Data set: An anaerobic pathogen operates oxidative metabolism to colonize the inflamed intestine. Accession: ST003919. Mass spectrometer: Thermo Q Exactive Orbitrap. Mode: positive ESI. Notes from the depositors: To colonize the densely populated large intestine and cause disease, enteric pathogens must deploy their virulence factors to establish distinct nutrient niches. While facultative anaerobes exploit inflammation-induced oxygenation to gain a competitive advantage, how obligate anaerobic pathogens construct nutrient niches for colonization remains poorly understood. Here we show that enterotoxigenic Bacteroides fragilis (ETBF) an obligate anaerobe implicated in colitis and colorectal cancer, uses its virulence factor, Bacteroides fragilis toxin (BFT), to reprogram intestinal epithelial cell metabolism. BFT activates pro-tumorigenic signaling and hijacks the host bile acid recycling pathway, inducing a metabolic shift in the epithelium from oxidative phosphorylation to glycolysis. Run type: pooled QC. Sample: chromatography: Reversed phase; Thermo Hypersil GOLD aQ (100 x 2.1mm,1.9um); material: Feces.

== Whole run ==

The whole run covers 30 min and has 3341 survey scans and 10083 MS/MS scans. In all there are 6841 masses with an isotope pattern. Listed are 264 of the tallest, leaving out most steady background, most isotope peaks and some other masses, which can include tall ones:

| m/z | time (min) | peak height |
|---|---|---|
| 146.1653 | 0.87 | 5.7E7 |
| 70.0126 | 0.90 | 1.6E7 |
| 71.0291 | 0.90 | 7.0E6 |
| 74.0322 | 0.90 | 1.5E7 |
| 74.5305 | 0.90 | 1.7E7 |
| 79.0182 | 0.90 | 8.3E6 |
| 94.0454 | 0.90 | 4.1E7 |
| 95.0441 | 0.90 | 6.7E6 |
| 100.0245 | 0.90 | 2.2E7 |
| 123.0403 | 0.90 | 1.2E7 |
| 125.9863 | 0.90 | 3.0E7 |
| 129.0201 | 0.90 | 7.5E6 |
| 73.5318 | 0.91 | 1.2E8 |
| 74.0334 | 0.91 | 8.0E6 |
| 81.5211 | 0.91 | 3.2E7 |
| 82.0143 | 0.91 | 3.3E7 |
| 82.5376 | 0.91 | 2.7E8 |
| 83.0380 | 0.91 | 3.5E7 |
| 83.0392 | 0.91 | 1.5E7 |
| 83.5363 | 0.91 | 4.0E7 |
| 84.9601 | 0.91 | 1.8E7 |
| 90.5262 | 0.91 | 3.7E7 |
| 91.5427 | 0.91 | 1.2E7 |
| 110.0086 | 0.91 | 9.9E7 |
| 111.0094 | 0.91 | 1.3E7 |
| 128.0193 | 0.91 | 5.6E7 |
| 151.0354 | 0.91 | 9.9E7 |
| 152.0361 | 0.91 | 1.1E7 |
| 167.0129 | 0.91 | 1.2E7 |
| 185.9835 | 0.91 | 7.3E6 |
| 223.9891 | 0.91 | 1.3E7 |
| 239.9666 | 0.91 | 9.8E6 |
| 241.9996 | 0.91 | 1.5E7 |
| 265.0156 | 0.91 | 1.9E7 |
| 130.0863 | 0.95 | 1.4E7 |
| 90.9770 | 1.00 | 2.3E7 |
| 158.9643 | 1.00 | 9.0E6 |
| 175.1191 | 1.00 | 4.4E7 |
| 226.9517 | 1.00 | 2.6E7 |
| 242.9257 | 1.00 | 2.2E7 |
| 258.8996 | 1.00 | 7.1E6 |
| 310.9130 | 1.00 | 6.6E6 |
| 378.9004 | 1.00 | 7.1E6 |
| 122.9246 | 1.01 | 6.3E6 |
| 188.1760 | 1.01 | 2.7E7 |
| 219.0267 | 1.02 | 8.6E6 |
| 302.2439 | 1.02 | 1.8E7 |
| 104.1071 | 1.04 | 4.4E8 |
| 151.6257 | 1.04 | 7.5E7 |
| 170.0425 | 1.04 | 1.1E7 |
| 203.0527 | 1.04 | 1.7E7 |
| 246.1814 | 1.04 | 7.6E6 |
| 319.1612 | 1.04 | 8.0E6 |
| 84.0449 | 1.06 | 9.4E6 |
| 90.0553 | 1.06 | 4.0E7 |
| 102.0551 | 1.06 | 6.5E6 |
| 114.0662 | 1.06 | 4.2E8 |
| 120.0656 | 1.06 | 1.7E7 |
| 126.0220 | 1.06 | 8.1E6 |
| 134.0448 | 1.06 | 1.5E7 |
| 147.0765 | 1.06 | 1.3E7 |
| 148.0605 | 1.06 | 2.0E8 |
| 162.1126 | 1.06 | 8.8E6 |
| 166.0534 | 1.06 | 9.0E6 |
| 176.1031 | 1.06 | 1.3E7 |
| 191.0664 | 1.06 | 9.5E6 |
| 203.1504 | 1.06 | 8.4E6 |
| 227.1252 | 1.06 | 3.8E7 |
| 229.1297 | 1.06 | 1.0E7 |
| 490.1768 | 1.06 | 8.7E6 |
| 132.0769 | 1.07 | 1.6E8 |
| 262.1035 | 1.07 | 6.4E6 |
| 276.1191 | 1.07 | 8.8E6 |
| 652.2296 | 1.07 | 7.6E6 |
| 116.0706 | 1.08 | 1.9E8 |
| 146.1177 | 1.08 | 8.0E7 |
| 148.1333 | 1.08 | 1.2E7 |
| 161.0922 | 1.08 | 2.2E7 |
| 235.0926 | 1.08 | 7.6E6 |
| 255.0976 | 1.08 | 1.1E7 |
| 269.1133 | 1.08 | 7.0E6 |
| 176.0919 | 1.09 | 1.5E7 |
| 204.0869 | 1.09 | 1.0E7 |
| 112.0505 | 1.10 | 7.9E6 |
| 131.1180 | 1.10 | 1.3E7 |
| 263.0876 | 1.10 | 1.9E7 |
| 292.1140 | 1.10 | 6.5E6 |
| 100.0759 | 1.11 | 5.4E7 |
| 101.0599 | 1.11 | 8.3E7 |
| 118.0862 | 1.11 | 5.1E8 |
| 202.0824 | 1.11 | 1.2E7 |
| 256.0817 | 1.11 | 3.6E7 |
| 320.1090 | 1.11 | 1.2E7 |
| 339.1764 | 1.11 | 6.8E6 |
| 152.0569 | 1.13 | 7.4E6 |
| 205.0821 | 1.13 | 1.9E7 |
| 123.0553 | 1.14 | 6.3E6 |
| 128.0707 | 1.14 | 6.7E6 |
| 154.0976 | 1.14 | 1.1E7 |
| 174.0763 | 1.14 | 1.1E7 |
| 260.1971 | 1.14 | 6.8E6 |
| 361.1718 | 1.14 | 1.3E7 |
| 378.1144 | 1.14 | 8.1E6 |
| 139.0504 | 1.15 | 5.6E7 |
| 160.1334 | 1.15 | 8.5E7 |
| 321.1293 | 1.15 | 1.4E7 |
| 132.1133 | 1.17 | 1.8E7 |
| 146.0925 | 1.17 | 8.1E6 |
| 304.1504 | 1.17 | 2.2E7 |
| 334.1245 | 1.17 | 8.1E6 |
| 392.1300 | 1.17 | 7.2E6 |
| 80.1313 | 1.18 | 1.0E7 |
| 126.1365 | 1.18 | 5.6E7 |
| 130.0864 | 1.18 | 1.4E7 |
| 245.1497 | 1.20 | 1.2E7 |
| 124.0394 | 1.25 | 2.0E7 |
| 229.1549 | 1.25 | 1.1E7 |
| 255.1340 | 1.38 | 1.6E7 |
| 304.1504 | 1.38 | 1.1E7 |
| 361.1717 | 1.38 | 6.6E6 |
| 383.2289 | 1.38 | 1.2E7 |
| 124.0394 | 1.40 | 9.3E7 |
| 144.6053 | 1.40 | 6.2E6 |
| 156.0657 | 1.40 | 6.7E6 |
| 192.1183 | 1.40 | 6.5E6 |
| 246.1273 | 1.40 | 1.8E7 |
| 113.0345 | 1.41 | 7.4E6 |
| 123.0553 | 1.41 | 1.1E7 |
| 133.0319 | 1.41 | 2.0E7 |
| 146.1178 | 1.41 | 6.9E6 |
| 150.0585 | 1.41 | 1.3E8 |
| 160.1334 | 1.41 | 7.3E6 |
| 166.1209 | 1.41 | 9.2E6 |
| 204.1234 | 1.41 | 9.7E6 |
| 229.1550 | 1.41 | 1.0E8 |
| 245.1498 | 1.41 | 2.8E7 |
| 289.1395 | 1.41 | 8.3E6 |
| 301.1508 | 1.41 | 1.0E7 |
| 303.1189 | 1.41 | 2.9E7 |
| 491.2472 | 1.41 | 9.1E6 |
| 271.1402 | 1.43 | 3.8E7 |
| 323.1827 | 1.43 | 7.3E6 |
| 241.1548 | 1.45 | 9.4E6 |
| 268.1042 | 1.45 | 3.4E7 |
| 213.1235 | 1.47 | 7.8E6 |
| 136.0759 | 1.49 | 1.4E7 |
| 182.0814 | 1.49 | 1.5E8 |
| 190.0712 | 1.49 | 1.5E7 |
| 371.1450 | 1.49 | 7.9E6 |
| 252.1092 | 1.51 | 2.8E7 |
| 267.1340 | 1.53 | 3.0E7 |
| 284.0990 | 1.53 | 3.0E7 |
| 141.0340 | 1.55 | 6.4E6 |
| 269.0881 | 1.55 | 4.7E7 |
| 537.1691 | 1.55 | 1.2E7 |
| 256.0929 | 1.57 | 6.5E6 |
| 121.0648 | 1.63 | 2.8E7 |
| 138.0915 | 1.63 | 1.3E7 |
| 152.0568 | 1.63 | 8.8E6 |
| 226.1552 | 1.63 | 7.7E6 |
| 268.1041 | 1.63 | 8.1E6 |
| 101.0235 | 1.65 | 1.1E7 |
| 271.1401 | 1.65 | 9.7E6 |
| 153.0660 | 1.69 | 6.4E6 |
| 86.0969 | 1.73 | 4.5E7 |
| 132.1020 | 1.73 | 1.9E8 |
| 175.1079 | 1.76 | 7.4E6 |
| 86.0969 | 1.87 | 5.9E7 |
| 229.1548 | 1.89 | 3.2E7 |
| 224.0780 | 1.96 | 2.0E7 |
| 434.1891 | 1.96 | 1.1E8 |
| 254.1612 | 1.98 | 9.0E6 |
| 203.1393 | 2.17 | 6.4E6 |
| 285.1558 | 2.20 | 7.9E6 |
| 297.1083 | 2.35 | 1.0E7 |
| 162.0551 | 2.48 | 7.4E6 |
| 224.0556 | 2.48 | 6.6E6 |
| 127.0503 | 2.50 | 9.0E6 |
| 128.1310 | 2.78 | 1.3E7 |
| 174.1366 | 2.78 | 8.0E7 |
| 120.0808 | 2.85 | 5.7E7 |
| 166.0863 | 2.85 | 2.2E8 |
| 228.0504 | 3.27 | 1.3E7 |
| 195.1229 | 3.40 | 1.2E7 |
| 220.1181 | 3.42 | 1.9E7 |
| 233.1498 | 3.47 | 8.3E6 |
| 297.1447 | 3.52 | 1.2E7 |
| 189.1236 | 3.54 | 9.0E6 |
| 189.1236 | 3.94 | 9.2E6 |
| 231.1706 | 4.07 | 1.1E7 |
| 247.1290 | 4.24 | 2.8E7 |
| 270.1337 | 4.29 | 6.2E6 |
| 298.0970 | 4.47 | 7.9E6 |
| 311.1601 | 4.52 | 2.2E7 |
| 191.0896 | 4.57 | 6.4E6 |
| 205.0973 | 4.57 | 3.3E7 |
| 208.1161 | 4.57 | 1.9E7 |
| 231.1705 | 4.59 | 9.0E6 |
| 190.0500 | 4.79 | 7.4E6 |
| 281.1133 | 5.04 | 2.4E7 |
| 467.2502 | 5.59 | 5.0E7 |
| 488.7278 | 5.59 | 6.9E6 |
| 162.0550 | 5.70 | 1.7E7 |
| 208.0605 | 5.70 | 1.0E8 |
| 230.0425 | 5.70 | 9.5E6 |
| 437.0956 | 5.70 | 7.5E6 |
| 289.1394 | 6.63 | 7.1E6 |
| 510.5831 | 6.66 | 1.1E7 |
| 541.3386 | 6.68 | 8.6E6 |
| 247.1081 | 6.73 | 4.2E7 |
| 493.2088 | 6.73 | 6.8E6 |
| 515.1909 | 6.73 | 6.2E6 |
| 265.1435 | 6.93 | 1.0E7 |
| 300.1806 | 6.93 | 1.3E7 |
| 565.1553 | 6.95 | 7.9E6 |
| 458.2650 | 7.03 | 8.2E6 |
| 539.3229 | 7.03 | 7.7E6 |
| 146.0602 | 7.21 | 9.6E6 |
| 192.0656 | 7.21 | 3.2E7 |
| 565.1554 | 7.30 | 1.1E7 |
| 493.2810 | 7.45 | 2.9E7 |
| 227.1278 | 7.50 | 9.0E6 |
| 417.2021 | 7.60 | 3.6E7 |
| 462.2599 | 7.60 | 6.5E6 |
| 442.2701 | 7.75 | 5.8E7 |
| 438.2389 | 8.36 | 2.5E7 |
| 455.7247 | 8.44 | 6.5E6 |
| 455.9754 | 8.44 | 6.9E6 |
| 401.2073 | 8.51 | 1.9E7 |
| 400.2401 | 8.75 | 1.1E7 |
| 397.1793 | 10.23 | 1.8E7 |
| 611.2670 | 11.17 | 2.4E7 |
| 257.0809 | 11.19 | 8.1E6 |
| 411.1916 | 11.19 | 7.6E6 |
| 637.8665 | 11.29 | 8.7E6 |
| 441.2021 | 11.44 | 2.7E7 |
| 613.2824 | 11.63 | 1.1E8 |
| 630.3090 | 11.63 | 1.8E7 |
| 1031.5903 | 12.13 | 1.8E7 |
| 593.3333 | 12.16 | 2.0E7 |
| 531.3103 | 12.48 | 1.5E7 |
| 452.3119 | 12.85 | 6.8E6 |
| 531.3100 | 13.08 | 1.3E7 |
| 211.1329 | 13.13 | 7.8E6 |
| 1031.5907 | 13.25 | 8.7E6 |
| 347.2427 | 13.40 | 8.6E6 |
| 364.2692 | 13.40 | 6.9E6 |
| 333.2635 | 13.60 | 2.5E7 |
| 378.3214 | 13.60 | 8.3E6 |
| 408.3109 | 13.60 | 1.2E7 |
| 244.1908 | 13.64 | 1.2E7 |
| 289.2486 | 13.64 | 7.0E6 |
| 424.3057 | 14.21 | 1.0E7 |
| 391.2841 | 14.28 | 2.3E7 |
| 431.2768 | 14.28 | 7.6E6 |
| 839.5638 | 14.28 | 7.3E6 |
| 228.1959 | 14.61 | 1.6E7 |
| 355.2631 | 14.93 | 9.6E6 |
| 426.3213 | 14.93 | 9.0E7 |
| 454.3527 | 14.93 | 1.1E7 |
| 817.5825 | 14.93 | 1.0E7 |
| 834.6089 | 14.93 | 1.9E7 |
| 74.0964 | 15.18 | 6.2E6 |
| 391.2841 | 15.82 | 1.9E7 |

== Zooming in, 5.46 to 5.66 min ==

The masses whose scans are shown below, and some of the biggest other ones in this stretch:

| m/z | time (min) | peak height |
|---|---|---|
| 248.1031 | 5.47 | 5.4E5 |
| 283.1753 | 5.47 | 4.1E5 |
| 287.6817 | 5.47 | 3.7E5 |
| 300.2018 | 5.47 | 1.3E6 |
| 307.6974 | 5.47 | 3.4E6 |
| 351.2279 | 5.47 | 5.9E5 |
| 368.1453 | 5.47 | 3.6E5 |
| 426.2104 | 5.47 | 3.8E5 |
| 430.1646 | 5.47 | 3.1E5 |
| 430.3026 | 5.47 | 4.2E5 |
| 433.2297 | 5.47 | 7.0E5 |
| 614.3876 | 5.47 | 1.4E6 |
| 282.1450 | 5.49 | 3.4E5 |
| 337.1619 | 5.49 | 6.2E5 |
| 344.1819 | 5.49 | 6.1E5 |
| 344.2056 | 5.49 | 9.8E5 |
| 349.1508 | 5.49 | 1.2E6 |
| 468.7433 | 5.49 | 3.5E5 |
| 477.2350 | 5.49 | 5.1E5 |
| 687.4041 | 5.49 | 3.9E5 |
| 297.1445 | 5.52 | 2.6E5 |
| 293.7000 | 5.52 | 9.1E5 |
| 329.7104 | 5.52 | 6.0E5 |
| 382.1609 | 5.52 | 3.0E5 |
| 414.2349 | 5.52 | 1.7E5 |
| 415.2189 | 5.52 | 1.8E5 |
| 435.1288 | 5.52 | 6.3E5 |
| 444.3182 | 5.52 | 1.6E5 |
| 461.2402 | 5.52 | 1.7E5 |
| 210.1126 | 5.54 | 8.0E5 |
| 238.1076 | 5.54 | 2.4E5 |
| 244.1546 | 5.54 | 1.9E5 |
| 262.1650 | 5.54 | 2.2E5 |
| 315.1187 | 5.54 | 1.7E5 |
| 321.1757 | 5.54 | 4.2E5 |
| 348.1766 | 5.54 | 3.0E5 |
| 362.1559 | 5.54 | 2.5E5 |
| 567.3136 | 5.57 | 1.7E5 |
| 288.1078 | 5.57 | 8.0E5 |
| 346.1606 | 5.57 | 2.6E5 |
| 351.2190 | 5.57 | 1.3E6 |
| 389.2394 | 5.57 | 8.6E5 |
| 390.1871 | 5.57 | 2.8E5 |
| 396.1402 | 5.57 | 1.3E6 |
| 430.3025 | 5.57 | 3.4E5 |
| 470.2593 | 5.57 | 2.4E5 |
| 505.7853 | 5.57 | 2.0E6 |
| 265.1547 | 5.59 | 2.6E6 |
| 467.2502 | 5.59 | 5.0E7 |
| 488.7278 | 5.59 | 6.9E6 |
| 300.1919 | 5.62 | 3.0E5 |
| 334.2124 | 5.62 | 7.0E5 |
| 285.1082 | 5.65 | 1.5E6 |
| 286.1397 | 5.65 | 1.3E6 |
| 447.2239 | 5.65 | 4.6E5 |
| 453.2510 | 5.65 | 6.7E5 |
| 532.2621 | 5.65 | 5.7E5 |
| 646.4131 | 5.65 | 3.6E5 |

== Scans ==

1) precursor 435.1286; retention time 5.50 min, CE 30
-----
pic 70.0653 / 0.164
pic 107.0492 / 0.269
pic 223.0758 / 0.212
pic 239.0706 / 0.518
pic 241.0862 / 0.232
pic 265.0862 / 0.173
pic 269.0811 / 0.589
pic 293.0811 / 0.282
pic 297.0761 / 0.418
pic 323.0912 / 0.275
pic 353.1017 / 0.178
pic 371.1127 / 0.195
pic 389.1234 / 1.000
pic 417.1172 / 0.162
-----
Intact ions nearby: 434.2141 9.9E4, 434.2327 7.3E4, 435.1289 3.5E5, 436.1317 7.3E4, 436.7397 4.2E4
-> Formula only (level 4): C21H22O10, [M+H]+.
Peaks: m/z 107.0492 C7H7O+ | m/z 223.0758 C15H11O2+ | m/z 239.0706 C15H11O3+ | m/z 241.0862 C15H13O3+ | m/z 265.0862 C17H13O3+ | m/z 269.0811 C16H13O4+ | m/z 293.0811 C18H13O4+ | m/z 297.0761 C17H13O5+ | m/z 323.0912 C19H15O5+ | m/z 353.1017 C20H17O6+ | m/z 371.1127 C20H19O7+ loss of CH2O2 + H2O | m/z 389.1234 C20H21O8+ loss of CH2O2 | m/z 417.1172 C21H21O9+ loss of H2O

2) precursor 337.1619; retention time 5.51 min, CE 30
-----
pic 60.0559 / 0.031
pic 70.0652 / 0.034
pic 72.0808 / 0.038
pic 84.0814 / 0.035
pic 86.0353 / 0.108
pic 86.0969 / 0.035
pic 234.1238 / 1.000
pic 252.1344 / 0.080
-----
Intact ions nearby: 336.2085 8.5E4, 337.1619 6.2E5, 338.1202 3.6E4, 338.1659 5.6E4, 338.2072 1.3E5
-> Best ion formula, uncertain: C14H21N6O4+. This ion alone may not settle the call.
Peaks: m/z 234.1238 C12H16N3O2+ | m/z 252.1344 C12H18N3O3+ loss of C2H3N3O

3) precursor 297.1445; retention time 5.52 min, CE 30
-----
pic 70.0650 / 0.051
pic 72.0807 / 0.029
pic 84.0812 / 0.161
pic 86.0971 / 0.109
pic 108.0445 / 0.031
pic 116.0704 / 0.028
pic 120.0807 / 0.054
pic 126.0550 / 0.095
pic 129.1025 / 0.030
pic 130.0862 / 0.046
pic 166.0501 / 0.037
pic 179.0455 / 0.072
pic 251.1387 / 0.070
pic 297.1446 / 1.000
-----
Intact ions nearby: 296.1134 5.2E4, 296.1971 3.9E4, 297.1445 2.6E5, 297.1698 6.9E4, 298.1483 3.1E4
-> Ion C14H21N2O5+, likely [M+H]+ of C14H20N2O5; structure open.
Peaks: m/z 70.0650 C4H8N+ | m/z 72.0807 C4H10N+ | m/z 84.0812 C5H10N+ | m/z 86.0971 C5H12N+ | m/z 108.0445 C6H6NO+ | m/z 116.0704 C5H10NO2+ | m/z 120.0807 C8H10N+ | m/z 126.0550 C6H8NO2+ | m/z 129.1025 C6H13N2O+ | m/z 130.0862 C6H12NO2+ | m/z 166.0501 C8H8NO3+ | m/z 179.0455 C8H7N2O3+ | m/z 251.1387 C13H19N2O3+ loss of CH2O2 | m/z 297.1446 C14H21N2O5+ (precursor)

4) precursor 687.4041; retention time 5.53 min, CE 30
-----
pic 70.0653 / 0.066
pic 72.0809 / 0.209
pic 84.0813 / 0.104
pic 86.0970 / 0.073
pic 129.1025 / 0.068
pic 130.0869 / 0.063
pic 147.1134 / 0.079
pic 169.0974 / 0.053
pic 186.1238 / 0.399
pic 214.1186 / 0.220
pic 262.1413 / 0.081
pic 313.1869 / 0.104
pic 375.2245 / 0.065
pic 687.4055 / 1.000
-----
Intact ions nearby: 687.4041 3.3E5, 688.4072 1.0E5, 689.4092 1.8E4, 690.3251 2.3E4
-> Ion C30H55N8O10+, likely [M+H]+ of C30H54N8O10; structure open.
Peaks: m/z 70.0653 C4H8N+ | m/z 72.0809 C4H10N+ | m/z 84.0813 C5H10N+ | m/z 86.0970 C5H12N+ | m/z 129.1025 C6H13N2O+ | m/z 130.0869 C6H12NO2+ | m/z 147.1134 C6H15N2O2+ | m/z 169.0974 C8H13N2O2+ | m/z 186.1238 C8H16N3O2+ | m/z 214.1186 C9H16N3O3+ | m/z 262.1413 C11H16N7O+ | m/z 687.4055 C30H55N8O10+ (precursor)

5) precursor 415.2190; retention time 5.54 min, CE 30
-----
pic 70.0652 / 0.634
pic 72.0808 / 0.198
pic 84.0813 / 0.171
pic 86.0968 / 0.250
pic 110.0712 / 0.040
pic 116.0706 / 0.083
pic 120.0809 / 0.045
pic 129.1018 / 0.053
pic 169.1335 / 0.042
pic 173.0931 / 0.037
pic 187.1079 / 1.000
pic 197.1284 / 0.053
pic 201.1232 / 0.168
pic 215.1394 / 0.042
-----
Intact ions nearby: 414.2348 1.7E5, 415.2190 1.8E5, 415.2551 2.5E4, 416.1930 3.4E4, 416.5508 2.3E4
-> Ion C18H31N4O7+, likely [M+H]+ of C18H30N4O7; structure open.
Peaks: m/z 70.0652 C4H8N+ | m/z 72.0808 C4H10N+ | m/z 84.0813 C5H10N+ | m/z 86.0968 C5H12N+ | m/z 116.0706 C5H10NO2+ | m/z 120.0809 C8H10N+ | m/z 129.1018 C6H13N2O+ | m/z 169.1335 C9H17N2O+ | m/z 187.1079 C8H15N2O3+ | m/z 197.1284 C10H17N2O2+ | m/z 201.1232 C9H17N2O3+ | m/z 215.1394 C10H19N2O3+

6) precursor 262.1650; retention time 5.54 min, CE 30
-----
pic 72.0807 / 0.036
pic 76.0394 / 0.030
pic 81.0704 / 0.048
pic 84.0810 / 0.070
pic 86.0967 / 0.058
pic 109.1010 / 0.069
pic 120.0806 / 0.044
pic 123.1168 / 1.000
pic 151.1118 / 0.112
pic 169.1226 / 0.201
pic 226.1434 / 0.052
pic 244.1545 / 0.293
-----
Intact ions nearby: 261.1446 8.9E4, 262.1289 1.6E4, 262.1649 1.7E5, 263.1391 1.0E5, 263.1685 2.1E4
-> Ion C12H24NO5+, likely [M+H]+ of C12H23NO5; structure open. Class: Carboxylic acids and derivatives.
Peaks: m/z 81.0704 C6H9+ | m/z 84.0810 C5H10N+ | m/z 86.0967 C5H12N+ | m/z 109.1010 C8H13+ | m/z 120.0806 C8H10N+ | m/z 123.1168 C9H15+ | m/z 151.1118 C10H15O+ | m/z 169.1226 C10H17O2+ loss of C2H7NO3 | m/z 226.1434 C12H20NO3+ loss of 2 H2O | m/z 244.1545 C12H22NO4+ loss of H2O

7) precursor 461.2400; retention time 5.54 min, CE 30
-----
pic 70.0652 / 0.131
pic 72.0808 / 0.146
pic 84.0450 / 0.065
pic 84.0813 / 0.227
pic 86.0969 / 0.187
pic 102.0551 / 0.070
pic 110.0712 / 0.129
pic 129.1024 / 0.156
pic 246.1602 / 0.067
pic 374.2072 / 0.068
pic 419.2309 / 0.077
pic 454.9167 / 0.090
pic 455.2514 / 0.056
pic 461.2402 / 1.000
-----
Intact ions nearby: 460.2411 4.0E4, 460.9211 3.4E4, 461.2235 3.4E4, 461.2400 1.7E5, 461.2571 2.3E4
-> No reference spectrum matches. Formula candidates: C23H33N4O6+, score 0.64. The first would be C23H32N4O6 as [M+H]+. Assuming C23H33N4O6+: fragments: 374.2072 C20H28N3O4+, 246.1602 C14H20N3O+, 129.1024 C6H13N2O+, 110.0712 C5H8N3+, 102.0551 C4H8NO2+, 86.0969 C5H12N+, 84.0813 C5H10N+, 84.0450 C4H6NO+, 72.0808 C4H10N+, 70.0652 C4H8N+.

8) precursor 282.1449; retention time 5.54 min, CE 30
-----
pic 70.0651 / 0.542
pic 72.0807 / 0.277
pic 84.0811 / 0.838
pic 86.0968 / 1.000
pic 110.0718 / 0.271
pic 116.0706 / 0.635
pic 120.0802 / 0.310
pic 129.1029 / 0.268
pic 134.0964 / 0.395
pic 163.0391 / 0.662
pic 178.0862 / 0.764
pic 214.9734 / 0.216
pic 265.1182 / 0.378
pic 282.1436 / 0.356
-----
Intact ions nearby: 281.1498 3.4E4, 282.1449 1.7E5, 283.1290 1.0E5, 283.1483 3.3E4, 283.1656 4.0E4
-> The ion is C13H20N3O4+.
Peaks: m/z 70.0651 C4H8N+ | m/z 72.0807 C4H10N+ | m/z 84.0811 C5H10N+ | m/z 86.0968 C5H12N+ | m/z 110.0718 C5H8N3+ | m/z 116.0706 C5H10NO2+ | m/z 120.0802 C8H10N+ | m/z 129.1029 C6H13N2O+ | m/z 134.0964 C9H12N+ | m/z 163.0391 C9H7O3+ | m/z 178.0862 C10H12NO2+ | m/z 265.1182 C13H17N2O4+ loss of NH3 | m/z 282.1436 C13H20N3O4+ (precursor)

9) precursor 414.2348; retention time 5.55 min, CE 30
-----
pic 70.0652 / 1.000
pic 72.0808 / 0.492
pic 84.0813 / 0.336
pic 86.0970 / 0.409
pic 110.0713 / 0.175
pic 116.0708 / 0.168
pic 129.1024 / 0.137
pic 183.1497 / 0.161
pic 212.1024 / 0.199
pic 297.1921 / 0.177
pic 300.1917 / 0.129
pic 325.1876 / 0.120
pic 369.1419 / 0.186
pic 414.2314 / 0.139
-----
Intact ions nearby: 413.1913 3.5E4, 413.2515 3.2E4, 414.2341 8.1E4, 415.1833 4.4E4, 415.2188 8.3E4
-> Best ion formula, uncertain: C18H32N5O6+. The call may need more than this one scan.
Peaks: m/z 70.0652 C4H8N+ | m/z 72.0808 C4H10N+ | m/z 84.0813 C5H10N+ | m/z 86.0970 C5H12N+ | m/z 110.0713 C5H8N3+ | m/z 116.0708 C5H10NO2+ | m/z 129.1024 C6H13N2O+ | m/z 183.1497 C10H19N2O+ | m/z 212.1024 C9H14N3O3+ | m/z 297.1921 C14H25N4O3+ | m/z 300.1917 C14H26N3O4+ | m/z 325.1876 C15H25N4O4+ loss of C3H7NO2 | m/z 414.2314 C18H32N5O6+ (precursor)

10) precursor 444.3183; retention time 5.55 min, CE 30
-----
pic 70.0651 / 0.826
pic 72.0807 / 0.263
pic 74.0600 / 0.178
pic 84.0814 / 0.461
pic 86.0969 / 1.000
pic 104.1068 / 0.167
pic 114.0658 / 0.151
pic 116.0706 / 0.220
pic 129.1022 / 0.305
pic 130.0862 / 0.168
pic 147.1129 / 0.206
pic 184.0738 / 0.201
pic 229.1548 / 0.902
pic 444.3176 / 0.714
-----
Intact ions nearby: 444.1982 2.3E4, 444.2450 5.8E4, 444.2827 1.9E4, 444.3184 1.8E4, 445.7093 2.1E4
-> Ion C21H42N5O5+, likely [M+H]+ of C21H41N5O5; structure open.
Peaks: m/z 70.0651 C4H8N+ | m/z 72.0807 C4H10N+ | m/z 74.0600 C3H8NO+ | m/z 84.0814 C5H10N+ | m/z 86.0969 C5H12N+ | m/z 104.1068 C5H14NO+ | m/z 114.0658 C4H8N3O+ | m/z 116.0706 C5H10NO2+ | m/z 129.1022 C6H13N2O+ | m/z 130.0862 C6H12NO2+ | m/z 147.1129 C6H15N2O2+ | m/z 229.1548 C11H21N2O3+ | m/z 444.3176 C21H42N5O5+ (precursor)

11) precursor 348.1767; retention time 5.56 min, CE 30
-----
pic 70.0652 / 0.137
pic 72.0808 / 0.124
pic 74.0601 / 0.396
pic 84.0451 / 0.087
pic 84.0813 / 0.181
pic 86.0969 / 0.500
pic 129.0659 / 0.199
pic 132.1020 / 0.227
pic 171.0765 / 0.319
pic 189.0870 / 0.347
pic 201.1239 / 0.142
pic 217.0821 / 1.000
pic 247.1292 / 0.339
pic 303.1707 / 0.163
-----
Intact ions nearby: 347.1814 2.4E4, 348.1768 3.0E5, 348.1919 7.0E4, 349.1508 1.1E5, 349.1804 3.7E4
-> [M+H]+ of C14H25N3O7; a weak lead is Thr-Asp-Ile, CCC(C)C(NC(=O)C(CC(=O)O)NC(=O)C(N)C(C)O)C(=O)O or something close to it.
Possible structures for C14H25N3O7 [M+H]+ (probability): Thr-Asp-Ile, CCC(C)C(NC(=O)C(CC(=O)O)NC(=O)C(N)C(C)O)C(=O)O: 0.15 | Thr-Asp-Leu, CC(C)CC(NC(=O)C(CC(=O)O)NC(=O)C(N)C(C)O)C(=O)O: 0.10 | not listed: 0.75
Peaks: m/z 70.0652 C4H8N+ | m/z 72.0808 C4H10N+ | m/z 74.0601 C3H8NO+ | m/z 84.0451 C4H6NO+ | m/z 84.0813 C5H10N+ | m/z 86.0969 C5H12N+ | m/z 129.0659 C5H9N2O2+ | m/z 132.1020 C6H14NO2+ | m/z 171.0765 C7H11N2O3+ | m/z 189.0870 C7H13N2O4+ | m/z 201.1239 C9H17N2O3+ | m/z 217.0821 C8H13N2O5+ | m/z 247.1292 C10H19N2O5+

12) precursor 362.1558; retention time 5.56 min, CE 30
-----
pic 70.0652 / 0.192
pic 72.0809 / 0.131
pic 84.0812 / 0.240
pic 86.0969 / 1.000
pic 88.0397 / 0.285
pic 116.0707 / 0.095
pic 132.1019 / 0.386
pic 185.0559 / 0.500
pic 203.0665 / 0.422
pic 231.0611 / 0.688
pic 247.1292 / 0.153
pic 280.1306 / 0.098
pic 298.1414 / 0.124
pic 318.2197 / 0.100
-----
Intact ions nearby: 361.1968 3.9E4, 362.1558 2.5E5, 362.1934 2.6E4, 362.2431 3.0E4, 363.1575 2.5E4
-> Ion C14H24N3O8+, likely [M+H]+ of C14H23N3O8; structure open.
Possible structures for C14H23N3O8 [M+H]+ (probability): Asp-Asp-Leu, CC(C)CC(NC(=O)C(CC(=O)O)NC(=O)C(N)CC(=O)O)C(=O)O: 0.08 | Asp-Asp-Ile, CCC(C)C(NC(=O)C(CC(=O)O)NC(=O)C(N)CC(=O)O)C(=O)O: 0.08 | not listed: 0.84
Peaks: m/z 70.0652 C4H8N+ | m/z 72.0809 C4H10N+ | m/z 84.0812 C5H10N+ | m/z 86.0969 C5H12N+ | m/z 88.0397 C3H6NO2+ | m/z 116.0707 C5H10NO2+ | m/z 132.1019 C6H14NO2+ | m/z 185.0559 C7H9N2O4+ | m/z 203.0665 C7H11N2O5+ | m/z 231.0611 C8H11N2O6+ | m/z 247.1292 C10H19N2O5+

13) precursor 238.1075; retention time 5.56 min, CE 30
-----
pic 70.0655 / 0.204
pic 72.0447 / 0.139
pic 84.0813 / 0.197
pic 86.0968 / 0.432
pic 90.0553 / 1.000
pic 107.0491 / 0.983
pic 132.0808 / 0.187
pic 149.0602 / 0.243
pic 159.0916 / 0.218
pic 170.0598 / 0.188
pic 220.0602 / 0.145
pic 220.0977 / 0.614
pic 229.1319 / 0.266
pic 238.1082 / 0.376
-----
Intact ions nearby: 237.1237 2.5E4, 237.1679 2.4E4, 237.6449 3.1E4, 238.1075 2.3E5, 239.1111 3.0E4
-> Ion C12H16NO4+, likely [M+H]+ of C12H15NO4; structure open.
Possible structures for C12H15NO4 [M+H]+ (probability): 3-[3-(4-hydroxyphenyl)propanoylamino]propanoic acid, O=C(O)CCNC(=O)CCc1ccc(O)cc1: 0.52 | 2-[3-(4-hydroxyphenyl)propanoylamino]propanoic acid, CC(NC(=O)CCc1ccc(O)cc1)C(=O)O: 0.04 | not listed: 0.44
Peaks: m/z 70.0655 C4H8N+ | m/z 72.0447 C3H6NO+ | m/z 84.0813 C5H10N+ | m/z 86.0968 C5H12N+ | m/z 90.0553 C3H8NO2+ | m/z 107.0491 C7H7O+ | m/z 132.0808 C9H10N+ | m/z 149.0602 C9H9O2+ loss of C3H7NO2 | m/z 170.0598 C11H8NO+ | m/z 220.0977 C12H14NO3+ loss of H2O | m/z 238.1082 C12H16NO4+ (precursor)

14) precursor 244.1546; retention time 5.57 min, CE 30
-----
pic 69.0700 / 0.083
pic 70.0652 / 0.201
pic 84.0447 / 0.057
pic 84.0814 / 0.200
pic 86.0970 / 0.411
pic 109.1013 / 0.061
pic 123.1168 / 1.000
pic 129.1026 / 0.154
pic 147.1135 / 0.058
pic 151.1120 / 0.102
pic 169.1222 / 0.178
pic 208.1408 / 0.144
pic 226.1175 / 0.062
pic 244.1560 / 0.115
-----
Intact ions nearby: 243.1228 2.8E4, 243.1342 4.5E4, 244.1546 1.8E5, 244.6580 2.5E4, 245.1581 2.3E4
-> Appears at about the same time as scan 6, and the two masses fit one molecule, C12H23NO5, as [M+H]+ there and [M+H-H2O]+ here. So this ion is probably C12H22NO4+.
Peaks: m/z 69.0700 C5H9+ | m/z 70.0652 C4H8N+ | m/z 84.0447 C4H6NO+ | m/z 84.0814 C5H10N+ | m/z 86.0970 C5H12N+ | m/z 109.1013 C8H13+ | m/z 123.1168 C9H15+ | m/z 151.1120 C10H15O+ loss of C2H7NO3 | m/z 169.1222 C10H17O2+ loss of C2H5NO2 | m/z 244.1560 C12H22NO4+ (precursor)

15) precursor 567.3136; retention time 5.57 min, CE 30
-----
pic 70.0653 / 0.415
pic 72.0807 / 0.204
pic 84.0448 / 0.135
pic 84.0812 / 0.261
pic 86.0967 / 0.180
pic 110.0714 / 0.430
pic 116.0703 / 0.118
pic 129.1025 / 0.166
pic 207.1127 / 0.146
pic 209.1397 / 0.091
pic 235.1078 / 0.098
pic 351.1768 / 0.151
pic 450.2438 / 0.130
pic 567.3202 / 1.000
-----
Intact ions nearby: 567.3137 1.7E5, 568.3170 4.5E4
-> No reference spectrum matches. Formula candidates: C26H43N6O8+, score 0.34. By mass alone: 129.1025 C6H13N2O+, 116.0703 C5H10NO2+, 110.0714 C5H8N3+, 86.0967 C5H12N+, 84.0812 C5H10N+, 84.0448 C4H6NO+, 72.0807 C4H10N+, 70.0653 C4H8N+. Often a marker: 110.0714 (histidine immonium), 86.0967 (leucine or isoleucine immonium), 84.0812 (lysine or pipecolate immonium); isomers are possible.

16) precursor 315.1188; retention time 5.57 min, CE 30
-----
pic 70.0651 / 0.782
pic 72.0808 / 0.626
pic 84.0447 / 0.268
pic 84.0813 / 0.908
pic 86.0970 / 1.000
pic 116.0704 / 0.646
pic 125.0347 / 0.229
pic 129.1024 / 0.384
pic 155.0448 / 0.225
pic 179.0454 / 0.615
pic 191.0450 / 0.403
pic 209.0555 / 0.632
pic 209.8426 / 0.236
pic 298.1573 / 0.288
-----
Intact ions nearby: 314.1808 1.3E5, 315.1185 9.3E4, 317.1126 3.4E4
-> Ion C13H19N2O7+, likely [M+H]+ of C13H18N2O7; structure open.
Peaks: m/z 70.0651 C4H8N+ | m/z 72.0808 C4H10N+ | m/z 84.0447 C4H6NO+ | m/z 84.0813 C5H10N+ | m/z 86.0970 C5H12N+ | m/z 116.0704 C5H10NO2+ | m/z 125.0347 C5H5N2O2+ | m/z 129.1024 C6H13N2O+ | m/z 155.0448 C6H7N2O3+ | m/z 179.0454 C8H7N2O3+ | m/z 209.0555 C9H9N2O4+

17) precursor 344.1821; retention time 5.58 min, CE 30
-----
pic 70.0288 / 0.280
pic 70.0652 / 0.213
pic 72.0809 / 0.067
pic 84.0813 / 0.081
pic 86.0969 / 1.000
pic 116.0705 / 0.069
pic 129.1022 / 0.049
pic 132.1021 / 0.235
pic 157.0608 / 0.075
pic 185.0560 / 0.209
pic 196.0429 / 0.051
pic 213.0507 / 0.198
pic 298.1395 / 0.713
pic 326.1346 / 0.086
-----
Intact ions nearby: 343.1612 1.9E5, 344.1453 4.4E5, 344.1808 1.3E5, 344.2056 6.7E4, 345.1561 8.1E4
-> Ion C15H26N3O6+, likely [M+H]+ of C15H25N3O6; structure open.
Peaks: m/z 70.0288 C3H4NO+ | m/z 70.0652 C4H8N+ | m/z 72.0809 C4H10N+ | m/z 84.0813 C5H10N+ | m/z 86.0969 C5H12N+ | m/z 116.0705 C5H10NO2+ | m/z 129.1022 C6H13N2O+ | m/z 132.1021 C6H14NO2+ | m/z 157.0608 C6H9N2O3+ | m/z 185.0560 C7H9N2O4+ | m/z 213.0507 C8H9N2O5+ | m/z 298.1395 C13H20N3O5+ loss of C2H6O

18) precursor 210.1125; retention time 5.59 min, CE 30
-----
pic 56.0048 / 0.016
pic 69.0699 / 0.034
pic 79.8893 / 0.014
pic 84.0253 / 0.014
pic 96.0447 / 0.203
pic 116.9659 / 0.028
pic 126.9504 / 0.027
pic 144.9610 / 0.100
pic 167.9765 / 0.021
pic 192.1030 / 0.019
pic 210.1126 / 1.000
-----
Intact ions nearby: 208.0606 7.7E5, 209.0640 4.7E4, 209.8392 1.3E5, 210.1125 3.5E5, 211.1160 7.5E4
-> Best ion formula, uncertain: C11H16NO3+. The call may need more than this one scan.
Peaks: m/z 69.0699 C5H9+ | m/z 96.0447 C5H6NO+ | m/z 192.1030 C11H14NO2+ loss of H2O | m/z 210.1126 C11H16NO3+ (precursor)

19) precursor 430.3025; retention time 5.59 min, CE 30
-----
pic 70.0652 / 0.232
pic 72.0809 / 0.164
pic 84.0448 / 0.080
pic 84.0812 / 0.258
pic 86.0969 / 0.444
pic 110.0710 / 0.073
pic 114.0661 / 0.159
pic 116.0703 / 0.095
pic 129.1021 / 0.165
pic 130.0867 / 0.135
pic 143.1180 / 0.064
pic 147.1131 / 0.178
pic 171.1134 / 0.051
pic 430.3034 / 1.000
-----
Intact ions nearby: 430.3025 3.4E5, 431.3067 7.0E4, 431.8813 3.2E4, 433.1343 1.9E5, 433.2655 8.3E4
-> Ion C20H40N5O5+, likely [M+H]+ of C20H39N5O5; structure open.
Peaks: m/z 70.0652 C4H8N+ | m/z 72.0809 C4H10N+ | m/z 84.0448 C4H6NO+ | m/z 84.0812 C5H10N+ | m/z 86.0969 C5H12N+ | m/z 110.0710 C5H8N3+ | m/z 114.0661 C4H8N3O+ | m/z 116.0703 C5H10NO2+ | m/z 129.1021 C6H13N2O+ | m/z 130.0867 C6H12NO2+ | m/z 143.1180 C7H15N2O+ | m/z 147.1131 C6H15N2O2+ | m/z 171.1134 C8H15N2O2+ | m/z 430.3034 C20H40N5O5+ (precursor)

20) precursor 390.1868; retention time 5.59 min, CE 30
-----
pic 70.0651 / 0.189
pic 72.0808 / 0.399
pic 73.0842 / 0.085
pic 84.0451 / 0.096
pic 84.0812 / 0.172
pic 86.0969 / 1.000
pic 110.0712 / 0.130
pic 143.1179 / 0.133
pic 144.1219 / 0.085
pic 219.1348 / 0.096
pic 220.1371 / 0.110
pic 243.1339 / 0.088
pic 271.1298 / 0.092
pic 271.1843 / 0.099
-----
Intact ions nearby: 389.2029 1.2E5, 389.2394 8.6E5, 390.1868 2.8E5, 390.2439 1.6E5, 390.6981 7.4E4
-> Best ion formula, uncertain: C16H28N3O8+. This scan alone may not settle the call.
Possible structures for C16H27N3O8 [M+H]+ (probability): Leu-Glu-Glu, CC(C)CC(N)C(=O)NC(CCC(=O)O)C(=O)NC(CCC(=O)O)C(=O)O: 0.14 | Ile-Glu-Glu, CCC(C)C(N)C(=O)NC(CCC(=O)O)C(=O)NC(CCC(=O)O)C(=O)O: 0.10 | CC(C)CC(NC(=O)CCC(N)C(=O)O)C(=O)NC(CCC(=O)O)C(=O)O: 0.09 | not listed: 0.67
Peaks: m/z 70.0651 C4H8N+ | m/z 72.0808 C4H10N+ | m/z 84.0451 C4H6NO+ | m/z 84.0812 C5H10N+ | m/z 86.0969 C5H12N+ | m/z 110.0712 C5H8N3+ | m/z 143.1179 C7H15N2O+ | m/z 219.1348 C9H19N2O4+ | m/z 243.1339 C11H19N2O4+ | m/z 271.1298 C12H19N2O5+

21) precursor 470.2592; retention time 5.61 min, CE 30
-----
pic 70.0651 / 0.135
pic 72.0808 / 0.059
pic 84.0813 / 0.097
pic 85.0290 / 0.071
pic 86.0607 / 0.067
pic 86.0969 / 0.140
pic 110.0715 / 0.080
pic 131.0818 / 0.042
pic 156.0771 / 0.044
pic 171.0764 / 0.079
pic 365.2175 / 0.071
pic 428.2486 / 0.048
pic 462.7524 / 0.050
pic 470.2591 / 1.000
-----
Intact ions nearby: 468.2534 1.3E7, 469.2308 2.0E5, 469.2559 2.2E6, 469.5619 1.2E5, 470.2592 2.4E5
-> Best ion formula, uncertain: C20H40NO11+. The call may need more than this one scan. The spectrum may be mixed.
Peaks: m/z 85.0290 C4H5O2+ | m/z 365.2175 C17H33O8+ | m/z 428.2486 C18H38NO10+ loss of C2H2O | m/z 470.2591 C20H40NO11+ (precursor)

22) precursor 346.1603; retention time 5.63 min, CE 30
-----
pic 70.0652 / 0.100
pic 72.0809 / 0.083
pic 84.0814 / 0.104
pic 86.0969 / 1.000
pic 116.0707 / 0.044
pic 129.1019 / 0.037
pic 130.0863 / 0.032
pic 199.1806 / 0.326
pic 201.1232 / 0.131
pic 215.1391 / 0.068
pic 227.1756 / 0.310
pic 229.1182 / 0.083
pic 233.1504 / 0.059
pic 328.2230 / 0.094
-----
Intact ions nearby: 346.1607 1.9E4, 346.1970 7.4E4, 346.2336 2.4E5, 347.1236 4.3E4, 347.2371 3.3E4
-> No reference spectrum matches. Formula candidates: C14H24N3O7+, score 0.09. By mass alone: 86.0969 C5H12N+, 84.0814 C5H10N+, 72.0809 C4H10N+, 70.0652 C4H8N+. Often a marker: 86.0969 (leucine or isoleucine immonium); isomers are possible. The spectrum may be mixed.

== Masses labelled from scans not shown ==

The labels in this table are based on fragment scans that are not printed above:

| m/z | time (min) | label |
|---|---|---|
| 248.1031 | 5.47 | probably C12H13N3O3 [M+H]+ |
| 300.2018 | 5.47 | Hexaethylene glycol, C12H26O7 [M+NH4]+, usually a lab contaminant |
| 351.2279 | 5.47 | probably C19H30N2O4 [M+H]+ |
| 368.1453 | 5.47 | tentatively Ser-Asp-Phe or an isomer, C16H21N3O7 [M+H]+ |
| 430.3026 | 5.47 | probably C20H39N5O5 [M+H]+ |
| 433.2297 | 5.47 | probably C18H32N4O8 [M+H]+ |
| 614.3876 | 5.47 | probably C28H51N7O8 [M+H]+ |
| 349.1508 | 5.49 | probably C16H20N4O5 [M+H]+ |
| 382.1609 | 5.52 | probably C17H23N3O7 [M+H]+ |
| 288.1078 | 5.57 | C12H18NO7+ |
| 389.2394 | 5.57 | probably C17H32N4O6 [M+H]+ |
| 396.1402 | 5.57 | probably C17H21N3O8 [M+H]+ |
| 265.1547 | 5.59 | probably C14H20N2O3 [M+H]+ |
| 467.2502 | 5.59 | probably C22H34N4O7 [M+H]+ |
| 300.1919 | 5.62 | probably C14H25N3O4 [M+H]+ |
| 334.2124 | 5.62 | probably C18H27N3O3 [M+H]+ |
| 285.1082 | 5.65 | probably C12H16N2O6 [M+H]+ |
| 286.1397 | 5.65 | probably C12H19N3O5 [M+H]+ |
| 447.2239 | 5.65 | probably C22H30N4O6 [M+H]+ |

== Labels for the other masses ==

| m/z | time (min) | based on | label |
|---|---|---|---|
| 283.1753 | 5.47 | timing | probably [M+H]+ of the molecule that gives 300.2018 (Hexaethylene glycol), usually a lab contaminant |
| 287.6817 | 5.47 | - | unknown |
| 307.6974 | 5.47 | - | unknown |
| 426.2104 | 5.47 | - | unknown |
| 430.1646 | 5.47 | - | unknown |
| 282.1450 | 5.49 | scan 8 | C13H20N3O4+ |
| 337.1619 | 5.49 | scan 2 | tentatively C14H21N6O4+ |
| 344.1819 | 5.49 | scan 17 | probably C15H25N3O6 [M+H]+ |
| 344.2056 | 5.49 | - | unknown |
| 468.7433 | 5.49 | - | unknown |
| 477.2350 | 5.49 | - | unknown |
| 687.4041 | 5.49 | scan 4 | probably C30H54N8O10 [M+H]+ |
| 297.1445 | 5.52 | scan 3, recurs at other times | probably C14H20N2O5 [M+H]+ (perhaps background, or a peak's tail) |
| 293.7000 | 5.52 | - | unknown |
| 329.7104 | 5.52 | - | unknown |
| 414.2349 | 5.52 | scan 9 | tentatively C18H32N5O6+ |
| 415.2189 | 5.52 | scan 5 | probably C18H30N4O7 [M+H]+ |
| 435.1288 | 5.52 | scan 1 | probably C21H22O10 [M+H]+ |
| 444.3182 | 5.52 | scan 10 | probably C21H41N5O5 [M+H]+ |
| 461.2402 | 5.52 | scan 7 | unknown |
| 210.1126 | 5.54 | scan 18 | tentatively C11H16NO3+ |
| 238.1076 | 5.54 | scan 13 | probably C12H15NO4 [M+H]+ |
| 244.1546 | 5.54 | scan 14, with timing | probably [M+H-H2O]+ of the molecule that gives 262.1650 (C12H23NO5) |
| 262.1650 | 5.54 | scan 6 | probably C12H23NO5 [M+H]+ |
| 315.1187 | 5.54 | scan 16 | probably C13H18N2O7 [M+H]+ |
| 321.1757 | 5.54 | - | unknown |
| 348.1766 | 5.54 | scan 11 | tentatively Thr-Asp-Ile or an isomer, C14H25N3O7 [M+H]+ |
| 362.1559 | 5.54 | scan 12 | probably C14H23N3O8 [M+H]+ |
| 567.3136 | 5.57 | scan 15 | unknown |
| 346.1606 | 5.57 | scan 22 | unknown |
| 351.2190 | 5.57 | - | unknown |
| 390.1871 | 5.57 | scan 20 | tentatively C16H28N3O8+ |
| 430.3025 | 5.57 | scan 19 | probably C20H39N5O5 [M+H]+ |
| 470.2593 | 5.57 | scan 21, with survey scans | probably an isotope peak of 467.2502, and not the ion that its scan alone suggests |
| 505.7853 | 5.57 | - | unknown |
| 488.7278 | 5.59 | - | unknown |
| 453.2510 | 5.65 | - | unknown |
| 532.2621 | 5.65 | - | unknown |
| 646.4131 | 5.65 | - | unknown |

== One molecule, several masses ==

- At 5.47 min, 2 masses probably come from one molecule, Hexaethylene glycol (C12H26O7), usually a lab contaminant: 300.2018 [M+NH4]+ and 283.1753 [M+H]+.
- At 5.54 min, 2 masses probably come from one molecule, C12H23NO5: 262.1650 [M+H]+ and 244.1546 [M+H-H2O]+.